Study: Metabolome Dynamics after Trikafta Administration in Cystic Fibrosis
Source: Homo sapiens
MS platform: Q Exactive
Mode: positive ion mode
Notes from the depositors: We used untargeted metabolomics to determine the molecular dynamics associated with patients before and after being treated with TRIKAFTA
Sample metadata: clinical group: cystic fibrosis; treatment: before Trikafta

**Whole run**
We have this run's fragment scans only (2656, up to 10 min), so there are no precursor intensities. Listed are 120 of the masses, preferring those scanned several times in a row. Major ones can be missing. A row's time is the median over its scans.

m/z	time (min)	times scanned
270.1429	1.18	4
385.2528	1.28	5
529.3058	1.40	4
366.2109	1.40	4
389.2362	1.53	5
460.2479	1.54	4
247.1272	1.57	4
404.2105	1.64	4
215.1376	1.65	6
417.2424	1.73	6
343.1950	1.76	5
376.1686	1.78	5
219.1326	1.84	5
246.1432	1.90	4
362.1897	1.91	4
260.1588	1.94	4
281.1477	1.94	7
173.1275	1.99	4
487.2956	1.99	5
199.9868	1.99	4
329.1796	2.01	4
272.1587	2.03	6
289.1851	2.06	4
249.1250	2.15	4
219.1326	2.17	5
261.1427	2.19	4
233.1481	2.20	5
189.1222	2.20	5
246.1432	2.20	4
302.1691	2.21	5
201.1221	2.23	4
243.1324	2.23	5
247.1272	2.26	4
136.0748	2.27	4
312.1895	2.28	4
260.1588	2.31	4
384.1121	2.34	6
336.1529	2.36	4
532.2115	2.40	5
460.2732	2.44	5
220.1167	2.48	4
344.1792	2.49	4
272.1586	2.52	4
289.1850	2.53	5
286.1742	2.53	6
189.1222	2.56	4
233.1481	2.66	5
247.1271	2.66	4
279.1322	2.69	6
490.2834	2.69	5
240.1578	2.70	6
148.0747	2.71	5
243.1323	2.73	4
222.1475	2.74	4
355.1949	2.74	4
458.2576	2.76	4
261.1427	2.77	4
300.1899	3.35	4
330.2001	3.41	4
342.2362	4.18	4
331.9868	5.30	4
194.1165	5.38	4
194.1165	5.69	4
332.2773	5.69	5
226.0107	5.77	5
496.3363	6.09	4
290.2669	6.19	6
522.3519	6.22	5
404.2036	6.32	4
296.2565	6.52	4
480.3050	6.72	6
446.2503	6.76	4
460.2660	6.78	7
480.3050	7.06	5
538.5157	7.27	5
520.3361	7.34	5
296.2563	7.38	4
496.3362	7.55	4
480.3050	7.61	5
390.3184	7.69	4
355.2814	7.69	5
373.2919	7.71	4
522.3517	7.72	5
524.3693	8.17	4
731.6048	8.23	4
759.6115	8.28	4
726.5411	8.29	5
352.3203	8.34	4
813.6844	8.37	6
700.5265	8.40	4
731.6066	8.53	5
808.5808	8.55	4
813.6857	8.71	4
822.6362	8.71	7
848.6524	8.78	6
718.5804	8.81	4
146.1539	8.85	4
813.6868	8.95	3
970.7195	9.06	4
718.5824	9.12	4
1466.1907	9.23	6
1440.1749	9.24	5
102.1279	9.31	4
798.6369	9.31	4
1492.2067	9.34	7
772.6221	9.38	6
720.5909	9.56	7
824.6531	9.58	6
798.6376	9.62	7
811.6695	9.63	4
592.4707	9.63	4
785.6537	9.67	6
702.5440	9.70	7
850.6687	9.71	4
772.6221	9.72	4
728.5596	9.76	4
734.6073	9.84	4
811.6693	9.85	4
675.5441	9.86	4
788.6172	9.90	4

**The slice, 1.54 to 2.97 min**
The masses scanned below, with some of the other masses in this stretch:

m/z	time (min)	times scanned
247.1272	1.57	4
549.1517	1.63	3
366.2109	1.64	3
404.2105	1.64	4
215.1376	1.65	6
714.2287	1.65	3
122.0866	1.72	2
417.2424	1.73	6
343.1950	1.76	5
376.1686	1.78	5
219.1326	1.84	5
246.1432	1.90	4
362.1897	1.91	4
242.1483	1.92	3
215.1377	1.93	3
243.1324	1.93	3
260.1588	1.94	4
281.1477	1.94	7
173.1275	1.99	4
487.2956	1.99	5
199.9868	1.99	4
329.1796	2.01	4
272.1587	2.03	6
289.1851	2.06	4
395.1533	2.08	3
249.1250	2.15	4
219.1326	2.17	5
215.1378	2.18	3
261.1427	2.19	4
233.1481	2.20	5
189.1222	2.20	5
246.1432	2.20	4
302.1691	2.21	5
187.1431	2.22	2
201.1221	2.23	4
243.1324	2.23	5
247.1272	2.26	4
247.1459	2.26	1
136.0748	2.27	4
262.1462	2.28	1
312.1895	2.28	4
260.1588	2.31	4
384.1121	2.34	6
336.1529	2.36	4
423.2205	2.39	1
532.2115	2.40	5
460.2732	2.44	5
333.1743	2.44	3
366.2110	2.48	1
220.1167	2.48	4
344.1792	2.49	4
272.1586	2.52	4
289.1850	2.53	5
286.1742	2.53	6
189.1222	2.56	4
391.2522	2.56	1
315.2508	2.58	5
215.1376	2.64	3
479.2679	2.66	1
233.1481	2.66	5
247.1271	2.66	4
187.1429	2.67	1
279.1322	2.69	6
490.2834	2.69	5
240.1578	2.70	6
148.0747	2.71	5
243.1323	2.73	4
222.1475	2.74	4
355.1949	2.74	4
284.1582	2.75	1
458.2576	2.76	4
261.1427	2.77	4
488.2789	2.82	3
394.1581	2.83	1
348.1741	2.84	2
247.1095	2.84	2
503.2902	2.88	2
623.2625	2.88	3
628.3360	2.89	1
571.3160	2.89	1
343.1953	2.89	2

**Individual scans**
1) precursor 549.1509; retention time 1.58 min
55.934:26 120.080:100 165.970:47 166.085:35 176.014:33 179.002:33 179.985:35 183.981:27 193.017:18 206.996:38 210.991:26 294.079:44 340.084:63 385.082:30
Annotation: Fragments with one fitting formula: 120.080 C8H10N+. Commonly read as 120.080 (phenylalanine immonium), though other structures fit.

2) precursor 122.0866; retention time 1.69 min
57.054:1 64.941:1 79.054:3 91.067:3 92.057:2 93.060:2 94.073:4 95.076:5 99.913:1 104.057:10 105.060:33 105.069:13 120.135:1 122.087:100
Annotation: Precursor loses NH3 to 105.060, HCN to 95.076.

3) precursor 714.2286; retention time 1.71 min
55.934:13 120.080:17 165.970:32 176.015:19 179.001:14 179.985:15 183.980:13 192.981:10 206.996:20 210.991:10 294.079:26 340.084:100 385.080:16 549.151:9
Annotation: Fragments with one fitting formula: 120.080 C8H10N+. Commonly read as 120.080 (phenylalanine immonium), though other structures fit.

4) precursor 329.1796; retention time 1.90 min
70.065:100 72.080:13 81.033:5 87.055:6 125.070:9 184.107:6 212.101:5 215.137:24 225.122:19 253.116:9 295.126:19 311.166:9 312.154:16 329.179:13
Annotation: Likely Asn-Pro-Val, CC(C)C(NC(=O)C1CCCN1C(=O)C(N)CC(N)=O)C(=O)O or a close isomer (C14H24N4O5, [M+H]+).
Annotated peaks: m/z 70.065 C4H8N+; m/z 72.080 C4H10N+; m/z 81.033 C5H5O+; m/z 87.055 C3H7N2O+; m/z 125.070 C6H9N2O+; m/z 184.107 C8H14N3O2+ (C6H11NO3 lost); m/z 212.101 C9H14N3O3+ (C5H11NO2 lost); m/z 215.137 C10H19N2O3+ (C4H6N2O2 lost); m/z 225.122 C11H17N2O3+ (C3H8N2O2 lost); m/z 253.116 C12H17N2O4+ (C2H8N2O lost); m/z 312.154 C14H22N3O5+ (NH3 lost); m/z 329.179 precursor

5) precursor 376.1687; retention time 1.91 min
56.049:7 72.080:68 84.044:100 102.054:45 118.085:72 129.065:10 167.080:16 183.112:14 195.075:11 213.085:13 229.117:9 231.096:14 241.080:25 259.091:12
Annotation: Tentatively Glu-Glu-Val, CC(C)C(NC(=O)C(CCC(=O)O)NC(=O)C(N)CCC(=O)O)C(=O)O or a related isomer (C15H25N3O8, [M+H]+). Likely class: Polypeptides.
Annotated peaks: m/z 56.049 C3H6N+; m/z 72.080 C4H10N+; m/z 84.044 C4H6NO+; m/z 102.054 C4H8NO2+; m/z 118.085 C5H12NO2+; m/z 129.065 C5H9N2O2+; m/z 167.080 C8H11N2O2+; m/z 183.112 C9H15N2O2+ (C6H11NO6 lost); m/z 195.075 C9H11N2O3+ (C6H15NO5 lost); m/z 213.085 C9H13N2O4+ (C6H13NO4 lost); m/z 229.117 C10H17N2O4+ (C5H9NO4 lost); m/z 231.096 C9H15N2O5+ (C6H11NO3 lost); m/z 241.080 C10H13N2O5+ (C5H13NO3 lost); m/z 259.091 C10H15N2O6+ (C5H11NO2 lost)

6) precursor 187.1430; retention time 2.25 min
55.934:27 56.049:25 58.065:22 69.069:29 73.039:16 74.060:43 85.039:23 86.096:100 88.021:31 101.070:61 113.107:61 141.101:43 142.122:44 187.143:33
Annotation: Tentative composition C9H19N2O2+. May be an in-source fragment.
Annotated peaks: m/z 56.049 C3H6N+ (C6H13NO2 lost); m/z 58.065 C3H8N+ (C6H11NO2 lost); m/z 69.069 C5H9+ (C4H10N2O2 lost); m/z 73.039 C2H5N2O+ (C7H14O lost); m/z 74.060 C3H8NO+ (C6H11NO lost); m/z 85.039 C3H5N2O+ (C6H14O lost); m/z 86.096 C5H12N+ (C4H7NO2 lost); m/z 101.070 C4H9N2O+ (C5H10O lost); m/z 113.107 C6H13N2+ (C3H6O2 lost); m/z 141.101 C7H13N2O+ (C2H6O lost); m/z 142.122 C8H16NO+ (CH3NO lost); m/z 187.143 precursor

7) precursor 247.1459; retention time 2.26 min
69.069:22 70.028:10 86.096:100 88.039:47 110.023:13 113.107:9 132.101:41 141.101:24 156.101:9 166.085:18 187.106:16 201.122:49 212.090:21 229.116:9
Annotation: C10H20N3O4+; most likely C10H19N3O4 as [M+H]+. No structure assigned. The selected precursor is its M+1 isotope peak.

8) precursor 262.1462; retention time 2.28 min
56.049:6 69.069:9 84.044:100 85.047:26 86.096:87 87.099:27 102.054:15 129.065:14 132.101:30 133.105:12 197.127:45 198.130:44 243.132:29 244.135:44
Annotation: C11H21N2O5+; most likely C11H20N2O5 as [M+H]+. No structure assigned. Likely class: Carboxylic acids and derivatives. The selected precursor is its M+1 isotope peak.

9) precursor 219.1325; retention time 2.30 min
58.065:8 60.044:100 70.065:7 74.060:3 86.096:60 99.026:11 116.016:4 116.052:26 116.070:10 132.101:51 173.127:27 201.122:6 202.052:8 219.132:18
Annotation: C9H19N2O4+; most likely C9H18N2O4 as [M+H]+. No structure assigned. Likely class: Carboxylic acids and derivatives.
Annotated peaks: m/z 58.065 C3H8N+ (C6H11NO4 lost); m/z 60.044 C2H6NO+ (C7H13NO3 lost); m/z 70.065 C4H8N+ (C5H11NO4 lost); m/z 86.096 C5H12N+ (C4H7NO4 lost); m/z 116.070 C5H10NO2+ (C4H9NO2 lost); m/z 132.101 C6H14NO2+ (C3H5NO2 lost); m/z 173.127 C8H17N2O2+ (CH2O2 lost); m/z 201.122 C9H17N2O3+ (H2O lost); m/z 219.132 precursor

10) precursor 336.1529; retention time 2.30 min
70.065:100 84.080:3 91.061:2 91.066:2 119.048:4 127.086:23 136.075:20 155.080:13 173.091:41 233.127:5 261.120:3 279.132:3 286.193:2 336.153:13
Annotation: Likely Tyr-Pro-Gly, NC(Cc1ccc(O)cc1)C(=O)N1CCCC1C(=O)NCC(=O)O or a close isomer (C16H21N3O5, [M+H]+). Likely class: Carboxylic acids and derivatives.
Annotated peaks: m/z 70.065 C4H8N+; m/z 119.048 C8H7O+; m/z 127.086 C6H11N2O+; m/z 136.075 C8H10NO+; m/z 155.080 C7H11N2O2+ (C9H11NO3 lost); m/z 173.091 C7H13N2O3+ (C9H9NO2 lost); m/z 233.127 C13H17N2O2+ (C3H5NO3 lost); m/z 336.153 precursor

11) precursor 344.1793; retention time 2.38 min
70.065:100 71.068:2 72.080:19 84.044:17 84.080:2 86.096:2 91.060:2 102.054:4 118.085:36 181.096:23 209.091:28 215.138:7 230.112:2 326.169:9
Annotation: C15H26N3O6+; most likely C15H25N3O6 as [M+H]+. No structure assigned.
Annotated peaks: m/z 70.065 C4H8N+; m/z 72.080 C4H10N+; m/z 84.044 C4H6NO+; m/z 118.085 C5H12NO2+; m/z 181.096 C9H13N2O2+ (C6H13NO4 lost); m/z 209.091 C10H13N2O3+ (C5H13NO3 lost); m/z 215.138 C10H19N2O3+ (C5H7NO3 lost); m/z 326.169 C15H24N3O5+ (H2O lost)
Structure candidates for C15H25N3O6 [M+H]+, most likely first: 0.25 Glu-Pro-Val, CC(C)C(NC(=O)C1CCCN1C(=O)C(N)CCC(=O)O)C(=O)O; 0.12 Glu-Val-Pro, CC(C)C(NC(=O)C(N)CCC(=O)O)C(=O)N1CCCC1C(=O)O; 0.63 something else

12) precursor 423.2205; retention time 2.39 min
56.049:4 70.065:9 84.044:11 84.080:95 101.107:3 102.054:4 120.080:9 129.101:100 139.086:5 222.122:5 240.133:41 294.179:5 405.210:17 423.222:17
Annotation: Likely Glu-Lys-Phe, NCCCCC(NC(=O)C(N)CCC(=O)O)C(=O)NC(Cc1ccccc1)C(=O)O or a close isomer (C20H30N4O6, [M+H]+).
Annotated peaks: m/z 70.065 C4H8N+; m/z 84.044 C4H6NO+; m/z 84.080 C5H10N+; m/z 120.080 C8H10N+; m/z 129.101 C6H13N2O+; m/z 139.086 C7H11N2O+; m/z 222.122 C11H16N3O2+; m/z 240.133 C11H18N3O3+ (C9H13NO3 lost); m/z 294.179 C15H24N3O3+ (C5H7NO3 lost); m/z 405.210 C20H29N4O5+ (H2O lost); m/z 423.222 precursor

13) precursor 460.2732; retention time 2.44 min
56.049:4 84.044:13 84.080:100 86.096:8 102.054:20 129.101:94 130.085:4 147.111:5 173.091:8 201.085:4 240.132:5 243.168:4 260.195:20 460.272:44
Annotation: C20H38N5O7+; most likely C20H37N5O7 as [M+H]+. No structure assigned. Likely class: Polypeptides.
Annotated peaks: m/z 84.044 C4H6NO+; m/z 84.080 C5H10N+; m/z 86.096 C5H12N+; m/z 102.054 C4H8NO2+; m/z 129.101 C6H13N2O+; m/z 130.085 C6H12NO2+; m/z 147.111 C6H15N2O2+; m/z 173.091 C7H13N2O3+; m/z 240.132 C11H18N3O3+; m/z 243.168 C12H23N2O3+; m/z 260.195 C12H26N3O3+; m/z 460.272 precursor
Structure candidates for C20H37N5O7 [M+H]+, most likely first: 0.13 CC(C)CC(NC(=O)C(CCCCN)NC(=O)C(CCC(=O)O)NC(=O)C(C)N)C(=O)O (in silico); 0.03 CCC(C)C(NC(=O)C(CCCCN)NC(=O)C(CCC(=O)O)NC(=O)C(C)N)C(=O)O (in silico); 0.84 something else

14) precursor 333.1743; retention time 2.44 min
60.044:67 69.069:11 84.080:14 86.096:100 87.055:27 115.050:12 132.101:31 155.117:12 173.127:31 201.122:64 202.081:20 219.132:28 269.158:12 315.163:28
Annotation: C13H25N4O6+; most likely C13H24N4O6 as [M+H]+. No structure assigned.
Annotated peaks: m/z 60.044 C2H6NO+; m/z 69.069 C5H9+; m/z 84.080 C5H10N+; m/z 86.096 C5H12N+; m/z 87.055 C3H7N2O+; m/z 115.050 C4H7N2O2+; m/z 132.101 C6H14NO2+; m/z 155.117 C8H15N2O+ (C5H10N2O5 lost); m/z 173.127 C8H17N2O2+ (C5H8N2O4 lost); m/z 201.122 C9H17N2O3+ (C4H8N2O3 lost); m/z 202.081 C7H12N3O4+ (C6H13NO2 lost); m/z 219.132 C9H19N2O4+ (C4H6N2O2 lost); m/z 269.158 C12H21N4O3+ (CH2O2 + H2O lost); m/z 315.163 C13H23N4O5+ (H2O lost)
Structure candidates for C13H24N4O6 [M+H]+, most likely first: 0.12 CCC(C)C(NC(=O)C(CO)NC(=O)CNC(=O)CN)C(=O)O (in silico); 0.88 something else

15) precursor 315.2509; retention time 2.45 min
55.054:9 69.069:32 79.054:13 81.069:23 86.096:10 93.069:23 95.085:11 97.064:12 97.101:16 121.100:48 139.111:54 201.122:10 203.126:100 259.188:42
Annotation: Dibutyl sebacate, C18H34O4, [M+H]+, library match (level 2). SMILES CCCCOC(=O)CCCCCCCCC(=O)OCCCC.
Annotated peaks: m/z 55.054 C4H7+; m/z 69.069 C5H9+; m/z 79.054 C6H7+; m/z 81.069 C6H9+; m/z 93.069 C7H9+; m/z 95.085 C7H11+; m/z 97.064 C6H9O+; m/z 97.101 C7H13+; m/z 121.100 C9H13+; m/z 139.111 C9H15O+ (C9H20O3 lost); m/z 203.126 C10H19O4+ (C8H16 lost); m/z 259.188 C14H27O4+ (*OC(=O)CCCCCCCCC(=O)OCCCC)

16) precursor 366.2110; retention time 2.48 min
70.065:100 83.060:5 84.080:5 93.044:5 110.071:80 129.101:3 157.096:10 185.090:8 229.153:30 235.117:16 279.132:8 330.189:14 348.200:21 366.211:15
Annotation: C17H28N5O4+; most likely C17H27N5O4 as [M+H]+. No structure assigned.
Annotated peaks: m/z 70.065 C4H8N+; m/z 83.060 C4H7N2+; m/z 84.080 C5H10N+; m/z 93.044 C5H5N2+; m/z 110.071 C5H8N3+; m/z 157.096 C7H13N2O2+; m/z 185.090 C8H13N2O3+ (C9H15N3O lost); m/z 229.153 C11H21N2O3+ (C6H7N3O lost); m/z 235.117 C11H15N4O2+ (C6H13NO2 lost); m/z 279.132 C14H19N2O4+ (C3H9N3 lost); m/z 330.189 C17H24N5O2+ (2 H2O lost); m/z 348.200 C17H26N5O3+ (H2O lost); m/z 366.211 precursor
Structure candidates for C17H27N5O4 [M+H]+, most likely first: 0.28 CC(C)CC(NC(=O)C1CCCN1C(=O)C(N)Cc1cnc[nH]1)C(=O)O; 0.17 CCC(C)C(NC(=O)C1CCCN1C(=O)C(N)Cc1cnc[nH]1)C(=O)O; 0.55 something else

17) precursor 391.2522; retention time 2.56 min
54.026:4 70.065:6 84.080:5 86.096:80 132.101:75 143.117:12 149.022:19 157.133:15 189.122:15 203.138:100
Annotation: Tentative formulas, best first: C17H35N4O6+ 0.87. Top candidate: [M+H]+ of C17H34N4O6. If C17H35N4O6+: fragments: 203.138 C9H19N2O3+, 189.122 C8H17N2O3+, 157.133 C8H17N2O+, 149.022 C8H5O3+, 143.117 C7H15N2O+, 132.101 C6H14NO2+, 86.096 C5H12N+, 84.080 C5H10N+, 70.065 C4H8N+.

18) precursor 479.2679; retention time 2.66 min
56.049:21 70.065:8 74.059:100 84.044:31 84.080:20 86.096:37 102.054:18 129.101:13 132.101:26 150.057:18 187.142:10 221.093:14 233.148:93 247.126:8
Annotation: Fragments with one fitting formula: 132.101 C6H14NO2+, 129.101 C6H13N2O+, 102.054 C4H8NO2+, 86.096 C5H12N+, 84.080 C5H10N+, 84.044 C4H6NO+, 74.059 C3H8NO+, 70.065 C4H8N+, 56.049 C3H6N+. Commonly read as 86.096 (leucine or isoleucine immonium), 84.080 (lysine or pipecolate immonium), 84.044 (glutamate or glutamine fragment), though other structures fit. Tentative formulas, best first: C20H39N4O9+ 0.15.

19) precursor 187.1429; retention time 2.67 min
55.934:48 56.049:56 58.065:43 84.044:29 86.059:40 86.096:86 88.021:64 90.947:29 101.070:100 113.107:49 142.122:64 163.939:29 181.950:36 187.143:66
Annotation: Tentative composition C9H19N2O2+. May be an in-source fragment.
Annotated peaks: m/z 56.049 C3H6N+ (C6H13NO2 lost); m/z 58.065 C3H8N+ (C6H11NO2 lost); m/z 84.044 C4H6NO+ (C5H13NO lost); m/z 86.059 C4H8NO+ (C5H11NO lost); m/z 86.096 C5H12N+ (C4H7NO2 lost); m/z 101.070 C4H9N2O+ (C5H10O lost); m/z 113.107 C6H13N2+ (C3H6O2 lost); m/z 142.122 C8H16NO+ (CH3NO lost); m/z 187.143 precursor

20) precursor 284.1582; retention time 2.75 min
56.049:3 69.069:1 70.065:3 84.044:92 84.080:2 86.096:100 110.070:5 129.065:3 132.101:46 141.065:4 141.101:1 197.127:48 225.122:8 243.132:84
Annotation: Tentative composition C13H22N3O4+. Another ion of the same compound would help confirm this.
Annotated peaks: m/z 84.044 C4H6NO+; m/z 86.096 C5H12N+ (C8H10N2O4 lost); m/z 110.070 C5H8N3+ (C8H14O4 lost); m/z 132.101 C6H14NO2+ (C7H8N2O2 lost); m/z 141.065 C6H9N2O2+ (C7H13NO2 lost); m/z 197.127 C10H17N2O2+ (C3H5NO2 lost); m/z 225.122 C11H17N2O3+ (C2H5NO lost); m/z 243.132 C11H19N2O4+ (C2H3N lost)

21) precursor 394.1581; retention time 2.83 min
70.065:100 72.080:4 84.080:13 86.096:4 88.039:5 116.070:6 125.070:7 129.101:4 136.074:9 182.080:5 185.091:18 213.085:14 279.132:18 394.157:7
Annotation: Likely Asp-Pro-Tyr, NC(CC(=O)O)C(=O)N1CCCC1C(=O)NC(Cc1ccc(O)cc1)C(=O)O or a close isomer (C18H23N3O7, [M+H]+).
Annotated peaks: m/z 70.065 C4H8N+; m/z 72.080 C4H10N+; m/z 84.080 C5H10N+; m/z 88.039 C3H6NO2+; m/z 116.070 C5H10NO2+; m/z 125.070 C6H9N2O+; m/z 136.074 C8H10NO+; m/z 182.080 C9H12NO3+; m/z 185.091 C8H13N2O3+; m/z 213.085 C9H13N2O4+ (C9H11NO3 lost); m/z 279.132 C14H19N2O4+ (C4H5NO3 lost); m/z 394.157 precursor

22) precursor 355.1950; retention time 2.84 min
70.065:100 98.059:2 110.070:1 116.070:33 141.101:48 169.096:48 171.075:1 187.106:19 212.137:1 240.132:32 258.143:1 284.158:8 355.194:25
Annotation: Likely CC(N)C(=O)N1CCCC1C(=O)NC(C)C(=O)N1CCCC1C(=O)O or a close isomer (C16H26N4O5, [M+H]+).
Annotated peaks: m/z 70.065 C4H8N+; m/z 116.070 C5H10NO2+; m/z 141.101 C7H13N2O+; m/z 169.096 C8H13N2O2+ (C8H14N2O3 lost); m/z 187.106 C8H15N2O3+ (C8H12N2O2 lost); m/z 240.132 C11H18N3O3+ (C5H9NO2 lost); m/z 284.158 C13H22N3O4+ (C3H5NO lost); m/z 355.194 precursor

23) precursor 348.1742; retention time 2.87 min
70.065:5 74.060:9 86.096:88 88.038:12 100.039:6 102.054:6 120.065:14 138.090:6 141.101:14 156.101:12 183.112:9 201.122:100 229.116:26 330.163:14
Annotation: Tentatively Ile-Asp-Thr, CCC(C)C(N)C(=O)NC(CC(=O)O)C(=O)NC(C(=O)O)C(C)O or a related isomer (C14H25N3O7, [M+H]+). Likely class: Polypeptides.
Annotated peaks: m/z 70.065 C4H8N+; m/z 74.060 C3H8NO+; m/z 86.096 C5H12N+; m/z 88.038 C3H6NO2+; m/z 100.039 C4H6NO2+; m/z 102.054 C4H8NO2+; m/z 120.065 C4H10NO3+; m/z 138.090 C8H12NO+; m/z 141.101 C7H13N2O+; m/z 156.101 C8H14NO2+ (C6H12N2O5 lost); m/z 183.112 C9H15N2O2+ (C5H11NO5 lost); m/z 201.122 C9H17N2O3+ (C5H9NO4 lost); m/z 229.116 C10H17N2O4+ (C4H9NO3 lost); m/z 330.163 C14H24N3O6+ (H2O lost)
Structure candidates for C14H25N3O7 [M+H]+, most likely first: 0.35 Ile-Asp-Thr, CCC(C)C(N)C(=O)NC(CC(=O)O)C(=O)NC(C(=O)O)C(C)O; 0.05 Leu-Asp-Thr, CC(C)CC(N)C(=O)NC(CC(=O)O)C(=O)NC(C(=O)O)C(C)O; 0.60 something else

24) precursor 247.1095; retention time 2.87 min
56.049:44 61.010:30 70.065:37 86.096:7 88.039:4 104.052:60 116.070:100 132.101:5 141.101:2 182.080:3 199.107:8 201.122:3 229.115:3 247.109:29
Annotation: Likely Methionylproline, CSCCC(N)C(=O)N1CCCC1C(=O)O or a close isomer (C10H18N2O3S, [M+H]+). Likely class: Carboxylic acids and derivatives.
Annotated peaks: m/z 56.049 C3H6N+ (C7H13NO3S lost); m/z 61.010 C2H5S+ (C8H14N2O3 lost); m/z 70.065 C4H8N+ (C6H11NO3S lost); m/z 86.096 C5H12N+ (C5H7NO3S lost); m/z 88.039 C3H6NO2+ (C7H13NOS lost); m/z 104.052 C4H10NS+ (C6H9NO3 lost); m/z 116.070 C5H10NO2+ (C5H9NOS lost); m/z 132.101 C6H14NO2+ (C4H5NOS lost); m/z 199.107 C9H15N2O3+ (CH4S lost); m/z 247.109 precursor

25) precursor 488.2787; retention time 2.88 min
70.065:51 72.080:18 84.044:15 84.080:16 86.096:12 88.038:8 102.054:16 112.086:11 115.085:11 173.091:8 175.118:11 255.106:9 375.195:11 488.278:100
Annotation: C20H38N7O7+; most likely C20H37N7O7 as [M+H]+. No structure assigned.
Annotated peaks: m/z 70.065 C4H8N+; m/z 72.080 C4H10N+; m/z 84.044 C4H6NO+; m/z 84.080 C5H10N+; m/z 86.096 C5H12N+; m/z 88.038 C3H6NO2+; m/z 102.054 C4H8NO2+; m/z 112.086 C5H10N3+; m/z 115.085 C5H11N2O+; m/z 173.091 C7H13N2O3+; m/z 175.118 C6H15N4O2+; m/z 255.106 C10H15N4O4+; m/z 375.195 C14H27N6O6+ (C6H11NO lost); m/z 488.278 precursor

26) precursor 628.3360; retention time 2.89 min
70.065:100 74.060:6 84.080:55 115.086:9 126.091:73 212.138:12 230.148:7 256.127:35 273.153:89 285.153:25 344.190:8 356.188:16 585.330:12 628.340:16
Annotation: Tentative composition C26H46N9O9+.
Annotated peaks: m/z 70.065 C4H8N+; m/z 74.060 C3H8NO+; m/z 84.080 C5H10N+; m/z 115.086 C5H11N2O+; m/z 126.091 C7H12NO+; m/z 212.138 C10H18N3O2+; m/z 230.148 C10H20N3O3+; m/z 256.127 C11H18N3O4+; m/z 273.153 C11H21N4O4+; m/z 585.330 C25H45N8O8+ (HNCO lost); m/z 628.340 precursor

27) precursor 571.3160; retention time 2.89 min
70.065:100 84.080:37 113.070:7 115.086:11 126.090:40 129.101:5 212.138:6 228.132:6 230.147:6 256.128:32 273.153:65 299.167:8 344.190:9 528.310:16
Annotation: C24H43N8O8+; most likely C24H42N8O8 as [M+H]+. No structure assigned. Likely class: Polypeptides.
Annotated peaks: m/z 70.065 C4H8N+; m/z 84.080 C5H10N+; m/z 113.070 C5H9N2O+; m/z 115.086 C5H11N2O+; m/z 126.090 C7H12NO+; m/z 129.101 C6H13N2O+; m/z 212.138 C10H18N3O2+; m/z 228.132 C10H18N3O3+; m/z 273.153 C11H21N4O4+; m/z 299.167 C12H27O8+; m/z 344.190 C14H26N5O5+; m/z 528.310 C23H42N7O7+ (HNCO lost)
Structure candidates for C24H42N8O8 [M+H]+, most likely first: 0.15 CC(=O)NCCCCC(NC(=O)CN)C(=O)NC(C)C(=O)N1CCCC1C(=O)NC(CCCNC(N)=O)C(=O)O (in silico); 0.85 something else

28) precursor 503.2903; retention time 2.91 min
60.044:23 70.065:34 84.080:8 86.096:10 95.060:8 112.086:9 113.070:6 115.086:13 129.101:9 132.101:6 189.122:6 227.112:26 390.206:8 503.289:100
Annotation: C20H39N8O7+; most likely C20H38N8O7 as [M+H]+. No structure assigned.
Annotated peaks: m/z 60.044 C2H6NO+; m/z 70.065 C4H8N+; m/z 84.080 C5H10N+; m/z 86.096 C5H12N+; m/z 95.060 C5H7N2+; m/z 112.086 C5H10N3+; m/z 113.070 C5H9N2O+; m/z 115.086 C5H11N2O+; m/z 129.101 C6H13N2O+; m/z 132.101 C6H14NO2+; m/z 189.122 C8H17N2O3+; m/z 390.206 C14H28N7O6+ (C6H11NO lost); m/z 503.289 precursor

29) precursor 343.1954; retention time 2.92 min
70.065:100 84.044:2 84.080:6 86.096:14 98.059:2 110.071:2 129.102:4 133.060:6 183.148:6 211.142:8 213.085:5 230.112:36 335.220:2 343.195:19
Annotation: C15H27N4O5+; most likely C15H26N4O5 as [M+H]+. No structure assigned.
Annotated peaks: m/z 70.065 C4H8N+; m/z 84.080 C5H10N+; m/z 86.096 C5H12N+; m/z 129.102 C6H13N2O+; m/z 133.060 C4H9N2O3+; m/z 183.148 C10H19N2O+ (C5H8N2O4 lost); m/z 211.142 C11H19N2O2+ (C4H8N2O3 lost); m/z 213.085 C9H13N2O4+ (C6H14N2O lost); m/z 230.112 C9H16N3O4+ (C6H11NO lost); m/z 343.195 precursor
Structure candidates for C15H26N4O5 [M+H]+, most likely first: 0.07 Leu-Pro-Asn, CC(C)CC(N)C(=O)N1CCCC1C(=O)NC(CC(N)=O)C(=O)O; 0.04 Ile-Pro-Asn, CCC(C)C(N)C(=O)N1CCCC1C(=O)NC(CC(N)=O)C(=O)O; 0.89 something else

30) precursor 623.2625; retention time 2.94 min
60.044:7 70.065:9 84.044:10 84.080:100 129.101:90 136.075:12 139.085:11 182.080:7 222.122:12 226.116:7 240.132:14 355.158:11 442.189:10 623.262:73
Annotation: C27H39N6O11+; most likely C27H38N6O11 as [M+H]+. No structure assigned.
Annotated peaks: m/z 60.044 C2H6NO+; m/z 70.065 C4H8N+; m/z 84.044 C4H6NO+; m/z 84.080 C5H10N+; m/z 129.101 C6H13N2O+; m/z 136.075 C8H10NO+; m/z 139.085 C7H11N2O+; m/z 182.080 C9H12NO3+; m/z 222.122 C11H16N3O2+; m/z 226.116 C10H16N3O3+; m/z 240.132 C11H18N3O3+; m/z 442.189 C18H28N5O8+ (C9H11NO3 lost); m/z 623.262 precursor
Structure candidates for C27H38N6O11 [M+H]+, most likely first: 0.20 NCCCCC(NC(=O)C1CCC(=O)N1)C(=O)NC(CC(=O)O)C(=O)NC(CO)C(=O)NC(Cc1ccc(O)cc1)C(=O)O (in silico); 0.80 something else

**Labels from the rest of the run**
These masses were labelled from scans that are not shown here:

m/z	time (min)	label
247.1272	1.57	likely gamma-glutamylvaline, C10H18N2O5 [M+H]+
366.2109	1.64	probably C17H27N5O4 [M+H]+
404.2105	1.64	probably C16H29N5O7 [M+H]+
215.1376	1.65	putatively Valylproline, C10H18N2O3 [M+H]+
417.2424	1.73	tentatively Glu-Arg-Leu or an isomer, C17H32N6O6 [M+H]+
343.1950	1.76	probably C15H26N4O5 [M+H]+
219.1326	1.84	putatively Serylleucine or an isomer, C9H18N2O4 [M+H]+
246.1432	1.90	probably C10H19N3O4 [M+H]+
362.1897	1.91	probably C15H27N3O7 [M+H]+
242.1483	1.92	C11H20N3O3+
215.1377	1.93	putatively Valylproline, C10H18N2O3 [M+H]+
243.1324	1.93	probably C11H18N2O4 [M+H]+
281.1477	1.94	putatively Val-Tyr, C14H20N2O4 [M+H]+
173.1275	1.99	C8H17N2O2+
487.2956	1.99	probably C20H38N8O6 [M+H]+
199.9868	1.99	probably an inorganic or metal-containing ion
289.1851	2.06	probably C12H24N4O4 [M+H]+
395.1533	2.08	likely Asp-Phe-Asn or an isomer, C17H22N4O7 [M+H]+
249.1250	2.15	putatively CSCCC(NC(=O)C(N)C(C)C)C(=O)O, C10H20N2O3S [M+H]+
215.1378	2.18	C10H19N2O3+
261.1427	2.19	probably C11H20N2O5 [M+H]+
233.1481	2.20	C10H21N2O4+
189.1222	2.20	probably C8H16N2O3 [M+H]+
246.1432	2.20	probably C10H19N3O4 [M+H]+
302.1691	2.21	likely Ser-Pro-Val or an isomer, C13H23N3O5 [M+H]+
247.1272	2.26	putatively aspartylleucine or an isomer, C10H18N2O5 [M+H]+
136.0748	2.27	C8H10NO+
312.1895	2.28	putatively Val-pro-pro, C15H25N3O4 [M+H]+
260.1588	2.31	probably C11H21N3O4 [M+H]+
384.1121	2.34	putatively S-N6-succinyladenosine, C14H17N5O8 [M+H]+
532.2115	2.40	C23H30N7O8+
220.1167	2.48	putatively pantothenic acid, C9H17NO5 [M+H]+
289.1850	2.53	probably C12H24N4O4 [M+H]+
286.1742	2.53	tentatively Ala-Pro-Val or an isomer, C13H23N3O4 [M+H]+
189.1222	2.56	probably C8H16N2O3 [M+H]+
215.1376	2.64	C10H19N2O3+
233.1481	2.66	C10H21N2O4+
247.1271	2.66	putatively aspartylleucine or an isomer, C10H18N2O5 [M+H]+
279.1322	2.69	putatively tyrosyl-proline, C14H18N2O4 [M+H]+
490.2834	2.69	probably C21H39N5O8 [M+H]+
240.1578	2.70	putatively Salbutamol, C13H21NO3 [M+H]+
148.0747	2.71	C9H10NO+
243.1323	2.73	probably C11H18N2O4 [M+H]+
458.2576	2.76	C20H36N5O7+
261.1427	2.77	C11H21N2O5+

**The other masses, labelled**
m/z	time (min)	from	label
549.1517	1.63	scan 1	unknown
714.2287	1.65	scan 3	unknown
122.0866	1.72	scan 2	unknown
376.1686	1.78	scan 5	tentatively Glu-Glu-Val or an isomer, C15H25N3O8 [M+H]+
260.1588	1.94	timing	probably [M+NH4]+ of the molecule that gives 243.1324 (C11H18N2O4)
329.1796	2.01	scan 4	likely Asn-Pro-Val or an isomer, C14H24N4O5 [M+H]+
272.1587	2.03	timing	probably [M+H-NH3]+ of the molecule that gives 289.1851 (C12H24N4O4)
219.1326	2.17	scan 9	probably C9H18N2O4 [M+H]+
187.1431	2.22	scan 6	tentatively C9H19N2O2+
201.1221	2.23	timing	probably [M+H-H2O]+ of the molecule that gives 219.1326 (C9H18N2O4)
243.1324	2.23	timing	probably [M+H-NH3]+ of the molecule that gives 260.1588 (C11H21N3O4)
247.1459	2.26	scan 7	perhaps an isotope peak of C10H20N3O4+
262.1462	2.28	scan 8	perhaps an isotope peak of C11H21N2O5+
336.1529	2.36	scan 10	likely Tyr-Pro-Gly or an isomer, C16H21N3O5 [M+H]+
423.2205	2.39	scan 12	likely Glu-Lys-Phe or an isomer, C20H30N4O6 [M+H]+
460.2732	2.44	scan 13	probably C20H37N5O7 [M+H]+
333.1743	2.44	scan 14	probably C13H24N4O6 [M+H]+
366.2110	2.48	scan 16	probably C17H27N5O4 [M+H]+
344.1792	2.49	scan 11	probably C15H25N3O6 [M+H]+
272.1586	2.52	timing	probably [M+H-NH3]+ of the molecule that gives 289.1850 (C12H24N4O4)
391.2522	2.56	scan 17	unknown
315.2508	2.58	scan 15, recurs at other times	putatively Dibutyl sebacate, C18H34O4 [M+H]+, usually a lab contaminant (perhaps background, or a peak's tail)
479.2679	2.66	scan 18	unknown
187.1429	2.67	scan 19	tentatively C9H19N2O2+
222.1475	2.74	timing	probably [M+H-H2O]+ of the molecule that gives 240.1578 (putatively Salbutamol)
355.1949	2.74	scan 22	likely CC(N)C(=O)N1CCCC1C(=O)NC(C)C(=O)N1CCCC1C(=O)O or an isomer, C16H26N4O5 [M+H]+
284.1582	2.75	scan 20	tentatively C13H22N3O4+
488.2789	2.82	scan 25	probably C20H37N7O7 [M+H]+
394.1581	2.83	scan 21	likely Asp-Pro-Tyr or an isomer, C18H23N3O7 [M+H]+
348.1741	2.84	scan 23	tentatively Ile-Asp-Thr or an isomer, C14H25N3O7 [M+H]+
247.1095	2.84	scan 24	likely Methionylproline or an isomer, C10H18N2O3S [M+H]+
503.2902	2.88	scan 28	probably C20H38N8O7 [M+H]+
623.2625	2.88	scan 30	probably C27H38N6O11 [M+H]+
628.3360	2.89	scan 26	tentatively C26H46N9O9+
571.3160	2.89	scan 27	probably C24H42N8O8 [M+H]+
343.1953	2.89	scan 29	probably C15H26N4O5 [M+H]+

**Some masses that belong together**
- At 1.93 min, 2 masses probably come from one molecule, C11H18N2O4: 243.1324 [M+H]+ and 260.1588 [M+NH4]+.
- At 2.06 min, 2 masses probably come from one molecule, C12H24N4O4: 289.1851 [M+H]+ and 272.1587 [M+H-NH3]+.
- At 2.17 min, 2 masses probably come from one molecule, C9H18N2O4: 219.1326 [M+H]+ and 201.1221 [M+H-H2O]+.
- At 2.31 min, 2 masses probably come from one molecule, C11H21N3O4: 260.1588 [M+H]+ and 243.1324 [M+H-NH3]+.
- At 2.53 min, 2 masses probably come from one molecule, C12H24N4O4: 289.1850 [M+H]+ and 272.1586 [M+H-NH3]+.
- At 2.70 min, 2 masses probably come from one molecule, putatively Salbutamol (C13H21NO3): 240.1578 [M+H]+ and 222.1475 [M+H-H2O]+.